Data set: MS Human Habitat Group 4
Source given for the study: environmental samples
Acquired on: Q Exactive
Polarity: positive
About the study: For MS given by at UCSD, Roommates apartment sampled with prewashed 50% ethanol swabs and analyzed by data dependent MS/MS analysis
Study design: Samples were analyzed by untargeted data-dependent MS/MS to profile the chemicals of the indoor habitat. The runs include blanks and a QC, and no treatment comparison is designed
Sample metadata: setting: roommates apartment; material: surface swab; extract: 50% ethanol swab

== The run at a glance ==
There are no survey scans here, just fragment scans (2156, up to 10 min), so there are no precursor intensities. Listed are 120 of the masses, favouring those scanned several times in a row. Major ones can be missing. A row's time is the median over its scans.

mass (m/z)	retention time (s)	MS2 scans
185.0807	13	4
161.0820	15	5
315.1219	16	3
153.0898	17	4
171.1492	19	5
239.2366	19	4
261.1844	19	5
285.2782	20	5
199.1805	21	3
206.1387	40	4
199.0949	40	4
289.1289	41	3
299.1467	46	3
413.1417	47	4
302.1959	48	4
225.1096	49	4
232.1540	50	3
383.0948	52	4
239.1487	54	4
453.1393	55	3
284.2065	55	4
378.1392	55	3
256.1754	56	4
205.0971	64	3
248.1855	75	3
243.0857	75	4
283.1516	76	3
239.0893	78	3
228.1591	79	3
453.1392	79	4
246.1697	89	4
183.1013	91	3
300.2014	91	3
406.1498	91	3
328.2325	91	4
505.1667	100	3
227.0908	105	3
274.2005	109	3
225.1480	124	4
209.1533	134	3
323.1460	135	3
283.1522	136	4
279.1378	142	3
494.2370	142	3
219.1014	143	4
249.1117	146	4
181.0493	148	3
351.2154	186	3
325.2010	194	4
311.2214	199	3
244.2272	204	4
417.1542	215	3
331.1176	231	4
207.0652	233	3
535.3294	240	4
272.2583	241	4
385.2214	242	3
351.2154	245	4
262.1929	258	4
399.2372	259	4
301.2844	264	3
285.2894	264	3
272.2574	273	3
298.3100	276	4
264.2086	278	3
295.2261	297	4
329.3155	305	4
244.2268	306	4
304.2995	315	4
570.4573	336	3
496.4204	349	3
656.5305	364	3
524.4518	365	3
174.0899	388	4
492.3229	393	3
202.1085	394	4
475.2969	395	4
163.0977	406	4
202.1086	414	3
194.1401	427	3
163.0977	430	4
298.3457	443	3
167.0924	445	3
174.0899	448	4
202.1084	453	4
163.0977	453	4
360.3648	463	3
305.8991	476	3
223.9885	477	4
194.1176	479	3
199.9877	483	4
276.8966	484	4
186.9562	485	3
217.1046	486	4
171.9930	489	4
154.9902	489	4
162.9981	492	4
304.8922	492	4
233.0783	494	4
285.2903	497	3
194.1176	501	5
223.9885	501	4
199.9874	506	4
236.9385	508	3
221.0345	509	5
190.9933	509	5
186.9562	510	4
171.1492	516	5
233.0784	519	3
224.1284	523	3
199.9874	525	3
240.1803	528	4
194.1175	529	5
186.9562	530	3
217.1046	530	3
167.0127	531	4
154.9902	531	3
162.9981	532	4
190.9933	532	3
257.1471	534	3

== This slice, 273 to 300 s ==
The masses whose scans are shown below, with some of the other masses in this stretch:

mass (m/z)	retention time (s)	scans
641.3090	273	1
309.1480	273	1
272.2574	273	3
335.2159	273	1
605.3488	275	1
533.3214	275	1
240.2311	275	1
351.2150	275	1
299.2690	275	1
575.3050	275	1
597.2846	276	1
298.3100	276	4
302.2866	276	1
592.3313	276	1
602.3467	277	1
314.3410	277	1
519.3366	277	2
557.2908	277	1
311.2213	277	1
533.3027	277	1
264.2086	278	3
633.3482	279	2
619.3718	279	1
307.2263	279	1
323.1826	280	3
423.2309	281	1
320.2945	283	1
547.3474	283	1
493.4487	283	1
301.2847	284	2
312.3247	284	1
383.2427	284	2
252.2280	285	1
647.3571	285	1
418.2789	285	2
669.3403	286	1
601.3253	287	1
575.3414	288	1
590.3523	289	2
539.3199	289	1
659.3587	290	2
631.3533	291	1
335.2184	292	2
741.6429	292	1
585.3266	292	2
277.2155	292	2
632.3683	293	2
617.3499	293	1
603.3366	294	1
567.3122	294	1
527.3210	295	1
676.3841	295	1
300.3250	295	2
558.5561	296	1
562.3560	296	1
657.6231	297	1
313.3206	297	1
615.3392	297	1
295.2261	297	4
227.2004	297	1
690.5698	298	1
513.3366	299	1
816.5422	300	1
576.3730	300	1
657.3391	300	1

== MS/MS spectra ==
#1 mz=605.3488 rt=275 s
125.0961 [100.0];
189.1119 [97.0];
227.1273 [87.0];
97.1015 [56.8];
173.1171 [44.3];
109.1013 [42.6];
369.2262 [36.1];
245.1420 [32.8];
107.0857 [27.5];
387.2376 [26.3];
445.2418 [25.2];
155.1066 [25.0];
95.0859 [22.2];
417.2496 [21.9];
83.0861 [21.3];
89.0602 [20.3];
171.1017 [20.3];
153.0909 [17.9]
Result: Tentative composition C30H53O12+. Confidence 0.51.
Fragment ions:
- 83.0861: C6H11+
- 89.0602: C4H9O2+
- 95.0859: C7H11+
- 97.1015: C7H13+
- 107.0857: C8H11+
- 109.1013: C8H13+
- 153.0909: C9H13O2+
- 155.1066: C9H15O2+
- 171.1017: C9H15O3+
- 173.1171: C9H17O3+
- 189.1119: C9H17O4+
- 227.1273: C12H19O4+
- 369.2262: C20H33O6+
- 387.2376: C20H35O7+
- 417.2496: C21H37O8+ (loss of C9H16O4)
- 445.2418: C22H37O9+ (loss of C8H16O3)

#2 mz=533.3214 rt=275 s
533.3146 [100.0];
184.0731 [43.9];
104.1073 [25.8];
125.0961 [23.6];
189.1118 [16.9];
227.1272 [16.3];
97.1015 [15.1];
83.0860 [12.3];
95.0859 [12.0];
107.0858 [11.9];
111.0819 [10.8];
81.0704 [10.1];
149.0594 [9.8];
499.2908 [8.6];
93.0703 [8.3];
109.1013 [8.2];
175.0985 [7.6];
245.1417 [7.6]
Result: Tentative formulas, best first: C29H45N2O7+, score 0.52. If C29H45N2O7+: peaks explained: 227.1272 C12H19O4+, 189.1118 C9H17O4+, 149.0594 C9H9O2+, 109.1013 C8H13+, 107.0858 C8H11+, 104.1073 C5H14NO+, 97.1015 C7H13+, 95.0859 C7H11+, 93.0703 C7H9+, 83.0860 C6H11+, 81.0704 C6H9+.

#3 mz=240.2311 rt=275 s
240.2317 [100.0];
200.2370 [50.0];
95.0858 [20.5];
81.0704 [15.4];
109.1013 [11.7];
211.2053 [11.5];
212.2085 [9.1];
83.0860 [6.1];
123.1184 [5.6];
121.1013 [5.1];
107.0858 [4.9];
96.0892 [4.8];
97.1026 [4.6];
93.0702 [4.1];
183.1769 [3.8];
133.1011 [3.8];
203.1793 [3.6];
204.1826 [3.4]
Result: Tentative composition C15H30NO+. Confidence 0.88.
Fragment ions:
- 81.0704: C6H9+ (loss of C9H21NO)
- 83.0860: C6H11+ (loss of C9H19NO)
- 93.0702: C7H9+
- 95.0858: C7H11+ (loss of C8H19NO)
- 107.0858: C8H11+
- 109.1013: C8H13+ (loss of C7H17NO)
- 121.1013: C9H13+
- 211.2053: C14H27O+ (loss of CH3N)
- 240.2317: C15H30NO+ precursor

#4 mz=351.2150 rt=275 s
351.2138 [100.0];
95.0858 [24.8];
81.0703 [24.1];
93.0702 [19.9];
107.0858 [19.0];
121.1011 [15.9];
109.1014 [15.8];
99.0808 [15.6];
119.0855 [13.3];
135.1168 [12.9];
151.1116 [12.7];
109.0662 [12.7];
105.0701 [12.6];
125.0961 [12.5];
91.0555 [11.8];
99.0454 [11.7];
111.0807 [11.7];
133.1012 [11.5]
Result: Tentative composition C18H32NaO5+. Confidence 0.58.
Fragment ions:
- 81.0703: C6H9+
- 93.0702: C7H9+
- 95.0858: C7H11+
- 99.0808: C6H11O+
- 105.0701: C8H9+
- 107.0858: C8H11+
- 109.1014: C8H13+
- 111.0807: C7H11O+
- 119.0855: C9H11+
- 121.1011: C9H13+
- 133.1012: C10H13+
- 135.1168: C10H15+
- 151.1116: C10H15O+
- 351.2138: C18H32NaO5+ precursor

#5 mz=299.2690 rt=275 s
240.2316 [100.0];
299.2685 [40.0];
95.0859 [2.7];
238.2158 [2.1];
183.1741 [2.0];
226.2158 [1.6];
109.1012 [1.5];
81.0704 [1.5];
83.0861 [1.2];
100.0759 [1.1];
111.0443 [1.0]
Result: Likely formula C17H34N2O2 ([M+H]+, ion C17H35N2O2+). Confidence 0.70.
Fragment ions:
- 240.2316: C15H30NO+ (loss of C2H5NO)
- 299.2685: C17H35N2O2+ precursor

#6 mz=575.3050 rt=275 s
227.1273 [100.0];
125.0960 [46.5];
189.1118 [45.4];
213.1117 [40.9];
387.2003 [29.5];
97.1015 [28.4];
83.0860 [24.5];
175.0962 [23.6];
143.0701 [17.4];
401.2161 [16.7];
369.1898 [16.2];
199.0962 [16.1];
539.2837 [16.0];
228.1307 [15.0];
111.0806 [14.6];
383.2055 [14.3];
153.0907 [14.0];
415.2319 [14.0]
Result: Tentative composition C28H47O12+.
Fragment ions:
- 83.0860: C6H11+
- 97.1015: C7H13+
- 111.0806: C7H11O+
- 143.0701: C7H11O3+
- 153.0907: C9H13O2+
- 175.0962: C8H15O4+
- 189.1118: C9H17O4+
- 199.0962: C10H15O4+
- 213.1117: C11H17O4+
- 227.1273: C12H19O4+
- 369.1898: C19H29O7+
- 383.2055: C20H31O7+ (loss of C8H16O5)
- 387.2003: C19H31O8+ (loss of C9H16O4)
- 401.2161: C20H33O8+ (loss of C8H14O4)
- 415.2319: C21H35O8+ (loss of C7H12O4)
- 539.2837: C28H43O10+ (loss of 2 H2O)

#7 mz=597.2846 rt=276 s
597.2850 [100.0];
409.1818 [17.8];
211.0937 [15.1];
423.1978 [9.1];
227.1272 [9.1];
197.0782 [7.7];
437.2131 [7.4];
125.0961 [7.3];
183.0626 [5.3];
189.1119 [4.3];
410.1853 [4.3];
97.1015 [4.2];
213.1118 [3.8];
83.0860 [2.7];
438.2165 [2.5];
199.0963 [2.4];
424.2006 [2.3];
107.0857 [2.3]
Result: Tentative composition C28H46NaO12+.
Fragment ions:
- 83.0860: C6H11+
- 97.1015: C7H13+
- 107.0857: C8H11+
- 183.0626: C7H12NaO4+
- 189.1119: C9H17O4+
- 197.0782: C8H14NaO4+
- 199.0963: C10H15O4+
- 211.0937: C9H16NaO4+
- 213.1118: C11H17O4+
- 227.1272: C12H19O4+
- 409.1818: C19H30NaO8+ (loss of C9H16O4)
- 423.1978: C20H32NaO8+ (loss of C8H14O4)
- 437.2131: C21H34NaO8+ (loss of C7H12O4)
- 597.2850: C28H46NaO12+ precursor

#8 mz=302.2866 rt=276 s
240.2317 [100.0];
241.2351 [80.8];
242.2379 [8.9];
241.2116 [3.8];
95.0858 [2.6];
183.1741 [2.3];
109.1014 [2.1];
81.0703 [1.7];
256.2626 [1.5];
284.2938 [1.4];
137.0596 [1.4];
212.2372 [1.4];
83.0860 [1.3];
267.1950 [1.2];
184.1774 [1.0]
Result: Likely formula C17H36N2O2 ([M+H]+, ion C17H37N2O2+). The selected precursor is its M+1 isotope peak. Confidence 0.83.

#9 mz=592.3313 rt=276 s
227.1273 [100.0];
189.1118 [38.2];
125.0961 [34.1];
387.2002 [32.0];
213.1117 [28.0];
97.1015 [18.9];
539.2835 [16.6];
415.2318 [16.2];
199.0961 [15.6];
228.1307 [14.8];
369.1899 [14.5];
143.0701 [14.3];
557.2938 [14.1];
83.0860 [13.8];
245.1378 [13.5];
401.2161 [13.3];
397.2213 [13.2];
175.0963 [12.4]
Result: Tentative composition C28H50NO12+.
Fragment ions:
- 83.0860: C6H11+
- 97.1015: C7H13+
- 143.0701: C7H11O3+
- 175.0963: C8H15O4+
- 189.1118: C9H17O4+
- 199.0961: C10H15O4+
- 213.1117: C11H17O4+
- 227.1273: C12H19O4+
- 245.1378: C12H21O5+
- 369.1899: C19H29O7+
- 387.2002: C19H31O8+
- 397.2213: C21H33O7+ (loss of C7H17NO5)
- 401.2161: C20H33O8+ (loss of C8H17NO4)
- 415.2318: C21H35O8+ (loss of C7H15NO4)
- 539.2835: C28H43O10+ (loss of 2 H2O + NH3)
- 557.2938: C28H45O11+ (loss of H2O + NH3)

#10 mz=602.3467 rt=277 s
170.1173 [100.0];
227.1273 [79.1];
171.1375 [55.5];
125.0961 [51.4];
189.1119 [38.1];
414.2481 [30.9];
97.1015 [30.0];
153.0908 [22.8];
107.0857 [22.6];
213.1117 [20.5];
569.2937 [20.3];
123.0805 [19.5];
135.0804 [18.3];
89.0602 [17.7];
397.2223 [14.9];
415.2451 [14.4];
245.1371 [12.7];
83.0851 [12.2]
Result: By mass alone: 170.1173 C9H16NO2+, 135.0804 C9H11O+, 123.0805 C8H11O+, 107.0857 C8H11+, 97.1015 C7H13+, 89.0602 C4H9O2+, 83.0851 C6H11+. Commonly read as 89.0602 (polyethylene glycol unit), though other structures fit.

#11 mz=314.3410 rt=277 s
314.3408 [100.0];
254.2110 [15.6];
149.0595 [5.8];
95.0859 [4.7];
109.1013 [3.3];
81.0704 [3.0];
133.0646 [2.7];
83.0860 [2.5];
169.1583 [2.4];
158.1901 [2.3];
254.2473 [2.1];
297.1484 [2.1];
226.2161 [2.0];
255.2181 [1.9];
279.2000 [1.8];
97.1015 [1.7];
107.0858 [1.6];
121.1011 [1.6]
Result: Composition C20H44NO+; not identified further. A better scan would help confirm this.

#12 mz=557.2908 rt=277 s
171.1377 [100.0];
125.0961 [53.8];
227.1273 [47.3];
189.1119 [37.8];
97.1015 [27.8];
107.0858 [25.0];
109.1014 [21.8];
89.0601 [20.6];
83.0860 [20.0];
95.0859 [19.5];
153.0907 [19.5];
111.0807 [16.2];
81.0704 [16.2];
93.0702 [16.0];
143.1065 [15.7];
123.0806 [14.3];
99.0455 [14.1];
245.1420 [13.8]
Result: By mass alone: 171.1377 C10H19O2+, 143.1065 C8H15O2+, 123.0806 C8H11O+, 111.0807 C7H11O+, 109.1014 C8H13+, 107.0858 C8H11+, 97.1015 C7H13+, 95.0859 C7H11+, 93.0702 C7H9+, 89.0601 C4H9O2+, 83.0860 C6H11+, 81.0704 C6H9+. Commonly read as 89.0601 (polyethylene glycol unit), though other structures fit. Tentative formulas, best first: C23H45N2O13+, score 0.35.

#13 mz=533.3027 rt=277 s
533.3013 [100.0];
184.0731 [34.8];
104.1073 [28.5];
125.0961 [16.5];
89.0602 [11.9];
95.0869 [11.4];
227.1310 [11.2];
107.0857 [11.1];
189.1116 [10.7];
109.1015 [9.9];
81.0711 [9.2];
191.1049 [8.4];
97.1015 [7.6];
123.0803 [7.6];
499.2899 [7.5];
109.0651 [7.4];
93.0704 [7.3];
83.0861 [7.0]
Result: By mass alone: 123.0803 C8H11O+, 109.1015 C8H13+, 109.0651 C7H9O+, 107.0857 C8H11+, 104.1073 C5H14NO+, 97.1015 C7H13+, 93.0704 C7H9+, 89.0602 C4H9O2+, 83.0861 C6H11+. Commonly read as 104.1073 (choline), 89.0602 (polyethylene glycol unit), though other structures fit.

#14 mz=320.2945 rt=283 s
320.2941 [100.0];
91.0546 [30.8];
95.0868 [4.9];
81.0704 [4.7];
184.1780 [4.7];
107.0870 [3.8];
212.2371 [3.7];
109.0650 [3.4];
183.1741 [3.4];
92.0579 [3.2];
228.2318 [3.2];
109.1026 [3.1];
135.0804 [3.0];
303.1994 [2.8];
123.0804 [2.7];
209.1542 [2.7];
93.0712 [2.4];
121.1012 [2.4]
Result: Likely formula C21H38NO ([M]+, ion C21H38NO+). Confidence 0.76. Class: Benzene and substituted derivatives.
Fragment ions:
- 81.0704: C6H9+
- 91.0546: C7H7+
- 109.0650: C7H9O+
- 121.1012: C9H13+ (loss of C12H25NO)
- 123.0804: C8H11O+ (loss of C13H27N)
- 135.0804: C9H11O+ (loss of C12H27N)
- 183.1741: C12H23O+ (loss of C9H15N)
- 212.2371: C14H30N+ (loss of C7H8O)
- 228.2318: C14H30NO+ (loss of C7H8)
- 320.2941: C21H38NO+ precursor
Chance of each structure for C21H38NO [M]+:
- benzyl-(2-hydroxydodecyl)-dimethylazanium, CCCCCCCCCCC(O)C[N+](C)(C)Cc1ccccc1: 0.41
- not listed: 0.59

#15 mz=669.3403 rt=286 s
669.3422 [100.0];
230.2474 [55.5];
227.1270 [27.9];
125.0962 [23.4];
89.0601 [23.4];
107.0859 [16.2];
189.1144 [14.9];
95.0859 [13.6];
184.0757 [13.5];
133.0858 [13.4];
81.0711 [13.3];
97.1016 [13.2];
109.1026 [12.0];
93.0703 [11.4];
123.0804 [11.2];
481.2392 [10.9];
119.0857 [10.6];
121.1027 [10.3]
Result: By mass alone: 133.0858 C6H13O3+, 123.0804 C8H11O+, 119.0857 C9H11+, 107.0859 C8H11+, 97.1016 C7H13+, 95.0859 C7H11+, 93.0703 C7H9+, 89.0601 C4H9O2+. Commonly read as 133.0858 (polyethylene glycol unit), 89.0601 (polyethylene glycol unit), though other structures fit.

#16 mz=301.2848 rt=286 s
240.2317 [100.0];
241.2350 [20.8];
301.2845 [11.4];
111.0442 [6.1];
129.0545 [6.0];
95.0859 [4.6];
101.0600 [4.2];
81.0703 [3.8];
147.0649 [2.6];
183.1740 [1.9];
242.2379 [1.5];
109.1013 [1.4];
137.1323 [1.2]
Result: Likely lauramidopropyl dimethylamine oxide, CCCCCCCCCCCC(=O)NCCC[N+](C)(C)[O-] or a close isomer (C17H36N2O2, [M+H]+). Confidence 0.75.
Fragment ions:
- 95.0859: C7H11+
- 101.0600: C5H9O2+
- 111.0442: C6H7O2+
- 240.2317: C15H30NO+ (loss of C2H7NO)
- 301.2845: C17H37N2O2+ precursor

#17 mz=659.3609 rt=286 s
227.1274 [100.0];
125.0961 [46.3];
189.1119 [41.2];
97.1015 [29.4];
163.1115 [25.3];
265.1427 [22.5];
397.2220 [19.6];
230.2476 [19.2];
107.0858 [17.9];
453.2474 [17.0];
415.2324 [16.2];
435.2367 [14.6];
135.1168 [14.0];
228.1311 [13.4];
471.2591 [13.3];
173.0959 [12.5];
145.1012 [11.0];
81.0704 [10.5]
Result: By mass alone: 163.1115 C11H15O+, 145.1012 C11H13+, 135.1168 C10H15+, 107.0858 C8H11+, 97.1015 C7H13+, 81.0704 C6H9+. Tentative formulas, best first: C33H55O13+, score 0.16.

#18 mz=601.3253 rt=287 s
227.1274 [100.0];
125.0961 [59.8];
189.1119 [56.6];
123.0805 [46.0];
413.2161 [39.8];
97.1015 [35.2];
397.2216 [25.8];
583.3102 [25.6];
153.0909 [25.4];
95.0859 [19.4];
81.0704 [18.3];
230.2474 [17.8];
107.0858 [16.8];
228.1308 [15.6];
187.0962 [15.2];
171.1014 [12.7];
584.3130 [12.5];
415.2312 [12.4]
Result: By mass alone: 171.1014 C9H15O3+, 123.0805 C8H11O+, 107.0858 C8H11+, 97.1015 C7H13+, 95.0859 C7H11+, 81.0704 C6H9+.

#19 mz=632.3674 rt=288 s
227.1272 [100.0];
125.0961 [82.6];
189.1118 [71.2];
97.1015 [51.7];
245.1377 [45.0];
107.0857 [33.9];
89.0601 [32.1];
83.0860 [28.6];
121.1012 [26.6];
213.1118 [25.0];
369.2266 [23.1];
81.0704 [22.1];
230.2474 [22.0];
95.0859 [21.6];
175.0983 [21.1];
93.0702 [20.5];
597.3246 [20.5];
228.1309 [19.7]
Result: By mass alone: 121.1012 C9H13+, 107.0857 C8H11+, 97.1015 C7H13+, 95.0859 C7H11+, 93.0702 C7H9+, 89.0601 C4H9O2+, 83.0860 C6H11+, 81.0704 C6H9+. Commonly read as 89.0601 (polyethylene glycol unit), though other structures fit.

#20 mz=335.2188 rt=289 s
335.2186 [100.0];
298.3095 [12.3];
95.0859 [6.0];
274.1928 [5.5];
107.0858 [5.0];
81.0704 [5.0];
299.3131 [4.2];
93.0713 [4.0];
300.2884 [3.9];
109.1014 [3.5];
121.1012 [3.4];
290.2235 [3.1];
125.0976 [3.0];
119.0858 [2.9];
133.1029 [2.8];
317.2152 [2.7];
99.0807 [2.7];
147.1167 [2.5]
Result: Composition C18H32NaO4+; not identified further. A better scan would help confirm this.

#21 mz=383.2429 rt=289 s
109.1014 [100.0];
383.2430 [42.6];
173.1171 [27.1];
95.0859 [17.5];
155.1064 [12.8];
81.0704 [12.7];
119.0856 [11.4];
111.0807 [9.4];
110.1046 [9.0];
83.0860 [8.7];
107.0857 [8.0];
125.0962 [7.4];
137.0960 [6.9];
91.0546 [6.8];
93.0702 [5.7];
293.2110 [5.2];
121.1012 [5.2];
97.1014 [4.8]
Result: Tentative composition C21H35O6+. Confidence 0.73.
Fragment ions:
- 81.0704: C6H9+
- 83.0860: C6H11+
- 91.0546: C7H7+
- 93.0702: C7H9+
- 95.0859: C7H11+
- 97.1014: C7H13+
- 107.0857: C8H11+
- 109.1014: C8H13+
- 111.0807: C7H11O+
- 119.0856: C9H11+
- 121.1012: C9H13+
- 137.0960: C9H13O+
- 155.1064: C9H15O2+
- 173.1171: C9H17O3+
- 293.2110: C18H29O3+ (loss of C3H6O3)
- 383.2430: C21H35O6+ precursor

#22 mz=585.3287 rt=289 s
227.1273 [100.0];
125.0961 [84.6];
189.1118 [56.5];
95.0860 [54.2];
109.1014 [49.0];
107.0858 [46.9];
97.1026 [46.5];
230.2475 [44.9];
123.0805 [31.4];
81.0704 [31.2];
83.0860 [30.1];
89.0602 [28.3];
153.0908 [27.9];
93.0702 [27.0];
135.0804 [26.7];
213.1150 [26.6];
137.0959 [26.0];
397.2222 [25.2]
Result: By mass alone: 137.0959 C9H13O+, 135.0804 C9H11O+, 123.0805 C8H11O+, 109.1014 C8H13+, 107.0858 C8H11+, 95.0860 C7H11+, 93.0702 C7H9+, 89.0602 C4H9O2+, 83.0860 C6H11+, 81.0704 C6H9+. Commonly read as 89.0602 (polyethylene glycol unit), though other structures fit. Tentative formulas, best first: C29H50N2O8P+, score 0.10; C31H45N4O7+, score 0.09.

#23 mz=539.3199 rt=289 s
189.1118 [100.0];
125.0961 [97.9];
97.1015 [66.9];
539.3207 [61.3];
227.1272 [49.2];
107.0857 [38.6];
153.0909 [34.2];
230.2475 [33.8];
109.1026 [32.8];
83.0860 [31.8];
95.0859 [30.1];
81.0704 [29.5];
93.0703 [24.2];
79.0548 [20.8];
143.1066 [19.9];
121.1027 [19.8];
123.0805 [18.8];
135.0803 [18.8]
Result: By mass alone: 143.1066 C8H15O2+, 135.0803 C9H11O+, 123.0805 C8H11O+, 107.0857 C8H11+, 97.1015 C7H13+, 95.0859 C7H11+, 93.0703 C7H9+, 83.0860 C6H11+, 81.0704 C6H9+, 79.0548 C6H7+.

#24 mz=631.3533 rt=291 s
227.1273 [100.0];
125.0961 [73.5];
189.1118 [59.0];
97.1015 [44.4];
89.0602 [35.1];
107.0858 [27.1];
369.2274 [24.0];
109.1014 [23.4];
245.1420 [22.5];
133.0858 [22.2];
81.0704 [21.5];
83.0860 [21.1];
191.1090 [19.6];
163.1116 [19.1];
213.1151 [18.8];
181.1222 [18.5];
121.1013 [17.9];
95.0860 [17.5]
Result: By mass alone: 163.1116 C11H15O+, 133.0858 C6H13O3+, 121.1013 C9H13+, 109.1014 C8H13+, 107.0858 C8H11+, 97.1015 C7H13+, 95.0860 C7H11+, 89.0602 C4H9O2+, 83.0860 C6H11+, 81.0704 C6H9+. Commonly read as 133.0858 (polyethylene glycol unit), 89.0602 (polyethylene glycol unit), though other structures fit.

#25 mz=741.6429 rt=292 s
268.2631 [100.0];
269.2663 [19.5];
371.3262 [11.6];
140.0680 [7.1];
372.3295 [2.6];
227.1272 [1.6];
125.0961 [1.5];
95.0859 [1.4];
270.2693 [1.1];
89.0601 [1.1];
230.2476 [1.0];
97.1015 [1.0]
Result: Tentative composition C42H85N4O6+. Confidence 0.81.
Fragment ions:
- 268.2631: C17H34NO+
- 371.3262: C21H43N2O3+

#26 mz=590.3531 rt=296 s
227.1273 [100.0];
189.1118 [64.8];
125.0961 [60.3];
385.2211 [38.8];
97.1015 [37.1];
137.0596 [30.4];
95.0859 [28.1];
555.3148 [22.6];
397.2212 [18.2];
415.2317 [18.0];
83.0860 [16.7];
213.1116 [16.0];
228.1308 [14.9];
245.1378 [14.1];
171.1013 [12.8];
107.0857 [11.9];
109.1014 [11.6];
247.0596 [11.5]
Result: Tentative composition C29H52NO11+.
Fragment ions:
- 83.0860: C6H11+
- 95.0859: C7H11+
- 97.1015: C7H13+
- 107.0857: C8H11+
- 109.1014: C8H13+
- 137.0596: C8H9O2+
- 171.1013: C9H15O3+
- 189.1118: C9H17O4+
- 213.1116: C11H17O4+
- 227.1273: C12H19O4+
- 245.1378: C12H21O5+
- 247.0596: C13H11O5+
- 385.2211: C20H33O7+
- 397.2212: C21H33O7+ (loss of C8H19NO4)
- 415.2317: C21H35O8+ (loss of C8H17NO3)
- 555.3148: C29H47O10+ (loss of H2O + NH3)

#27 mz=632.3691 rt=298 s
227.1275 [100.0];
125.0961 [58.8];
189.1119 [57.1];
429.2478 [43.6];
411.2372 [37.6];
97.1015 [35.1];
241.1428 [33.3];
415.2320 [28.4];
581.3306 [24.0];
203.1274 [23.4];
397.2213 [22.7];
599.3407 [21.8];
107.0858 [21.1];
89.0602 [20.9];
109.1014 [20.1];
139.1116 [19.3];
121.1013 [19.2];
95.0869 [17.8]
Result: By mass alone: 139.1116 C9H15O+, 121.1013 C9H13+, 109.1014 C8H13+, 107.0858 C8H11+, 97.1015 C7H13+, 89.0602 C4H9O2+. Commonly read as 89.0602 (polyethylene glycol unit), though other structures fit.

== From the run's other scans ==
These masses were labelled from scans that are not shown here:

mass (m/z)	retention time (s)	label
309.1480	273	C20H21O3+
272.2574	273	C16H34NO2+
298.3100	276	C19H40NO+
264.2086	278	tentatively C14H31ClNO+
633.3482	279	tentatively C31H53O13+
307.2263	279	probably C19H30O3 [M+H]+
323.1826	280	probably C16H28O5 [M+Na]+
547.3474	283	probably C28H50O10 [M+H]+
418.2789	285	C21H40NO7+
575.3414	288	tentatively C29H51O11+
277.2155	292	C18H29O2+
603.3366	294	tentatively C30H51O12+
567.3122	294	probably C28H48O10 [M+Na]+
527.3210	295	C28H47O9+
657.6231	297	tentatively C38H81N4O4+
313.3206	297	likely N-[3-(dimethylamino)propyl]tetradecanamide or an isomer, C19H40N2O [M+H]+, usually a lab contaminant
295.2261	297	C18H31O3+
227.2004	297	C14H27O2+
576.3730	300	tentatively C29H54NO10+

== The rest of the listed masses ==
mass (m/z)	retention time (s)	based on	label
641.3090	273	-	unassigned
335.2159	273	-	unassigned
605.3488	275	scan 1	tentatively C30H53O12+
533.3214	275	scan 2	unassigned
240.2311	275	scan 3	tentatively C15H30NO+
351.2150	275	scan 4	tentatively C18H32NaO5+
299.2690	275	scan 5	probably C17H34N2O2 [M+H]+
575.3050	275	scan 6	tentatively C28H47O12+
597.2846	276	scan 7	tentatively C28H46NaO12+
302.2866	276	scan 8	perhaps an isotope peak of C17H37N2O2+
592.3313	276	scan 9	tentatively C28H50NO12+
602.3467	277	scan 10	unassigned
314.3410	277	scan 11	probably C20H44NO+
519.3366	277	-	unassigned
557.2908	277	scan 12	unassigned
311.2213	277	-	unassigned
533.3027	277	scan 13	unassigned
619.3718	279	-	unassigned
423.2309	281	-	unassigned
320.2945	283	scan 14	probably C21H38NO [M]+
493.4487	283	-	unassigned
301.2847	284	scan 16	likely lauramidopropyl dimethylamine oxide or an isomer, C17H36N2O2 [M+H]+, usually a lab contaminant
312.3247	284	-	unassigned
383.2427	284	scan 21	tentatively C21H35O6+
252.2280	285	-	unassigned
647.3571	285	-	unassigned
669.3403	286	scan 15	unassigned
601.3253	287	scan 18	unassigned
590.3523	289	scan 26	tentatively C29H52NO11+
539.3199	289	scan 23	unassigned
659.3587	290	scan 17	unassigned
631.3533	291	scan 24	unassigned
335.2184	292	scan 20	probably C18H32NaO4+
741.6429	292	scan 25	tentatively C42H85N4O6+
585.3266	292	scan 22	unassigned
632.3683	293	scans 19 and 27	unassigned
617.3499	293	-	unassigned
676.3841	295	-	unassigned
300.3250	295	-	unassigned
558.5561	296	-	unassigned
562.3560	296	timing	probably [M+NH4]+ of the molecule that gives 567.3122 (C28H48O10)
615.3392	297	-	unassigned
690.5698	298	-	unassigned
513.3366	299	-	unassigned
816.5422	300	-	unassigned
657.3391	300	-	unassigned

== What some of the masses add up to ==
- At 294 s, 2 masses probably come from one molecule, C28H48O10: 567.3122 [M+Na]+ and 562.3560 [M+NH4]+.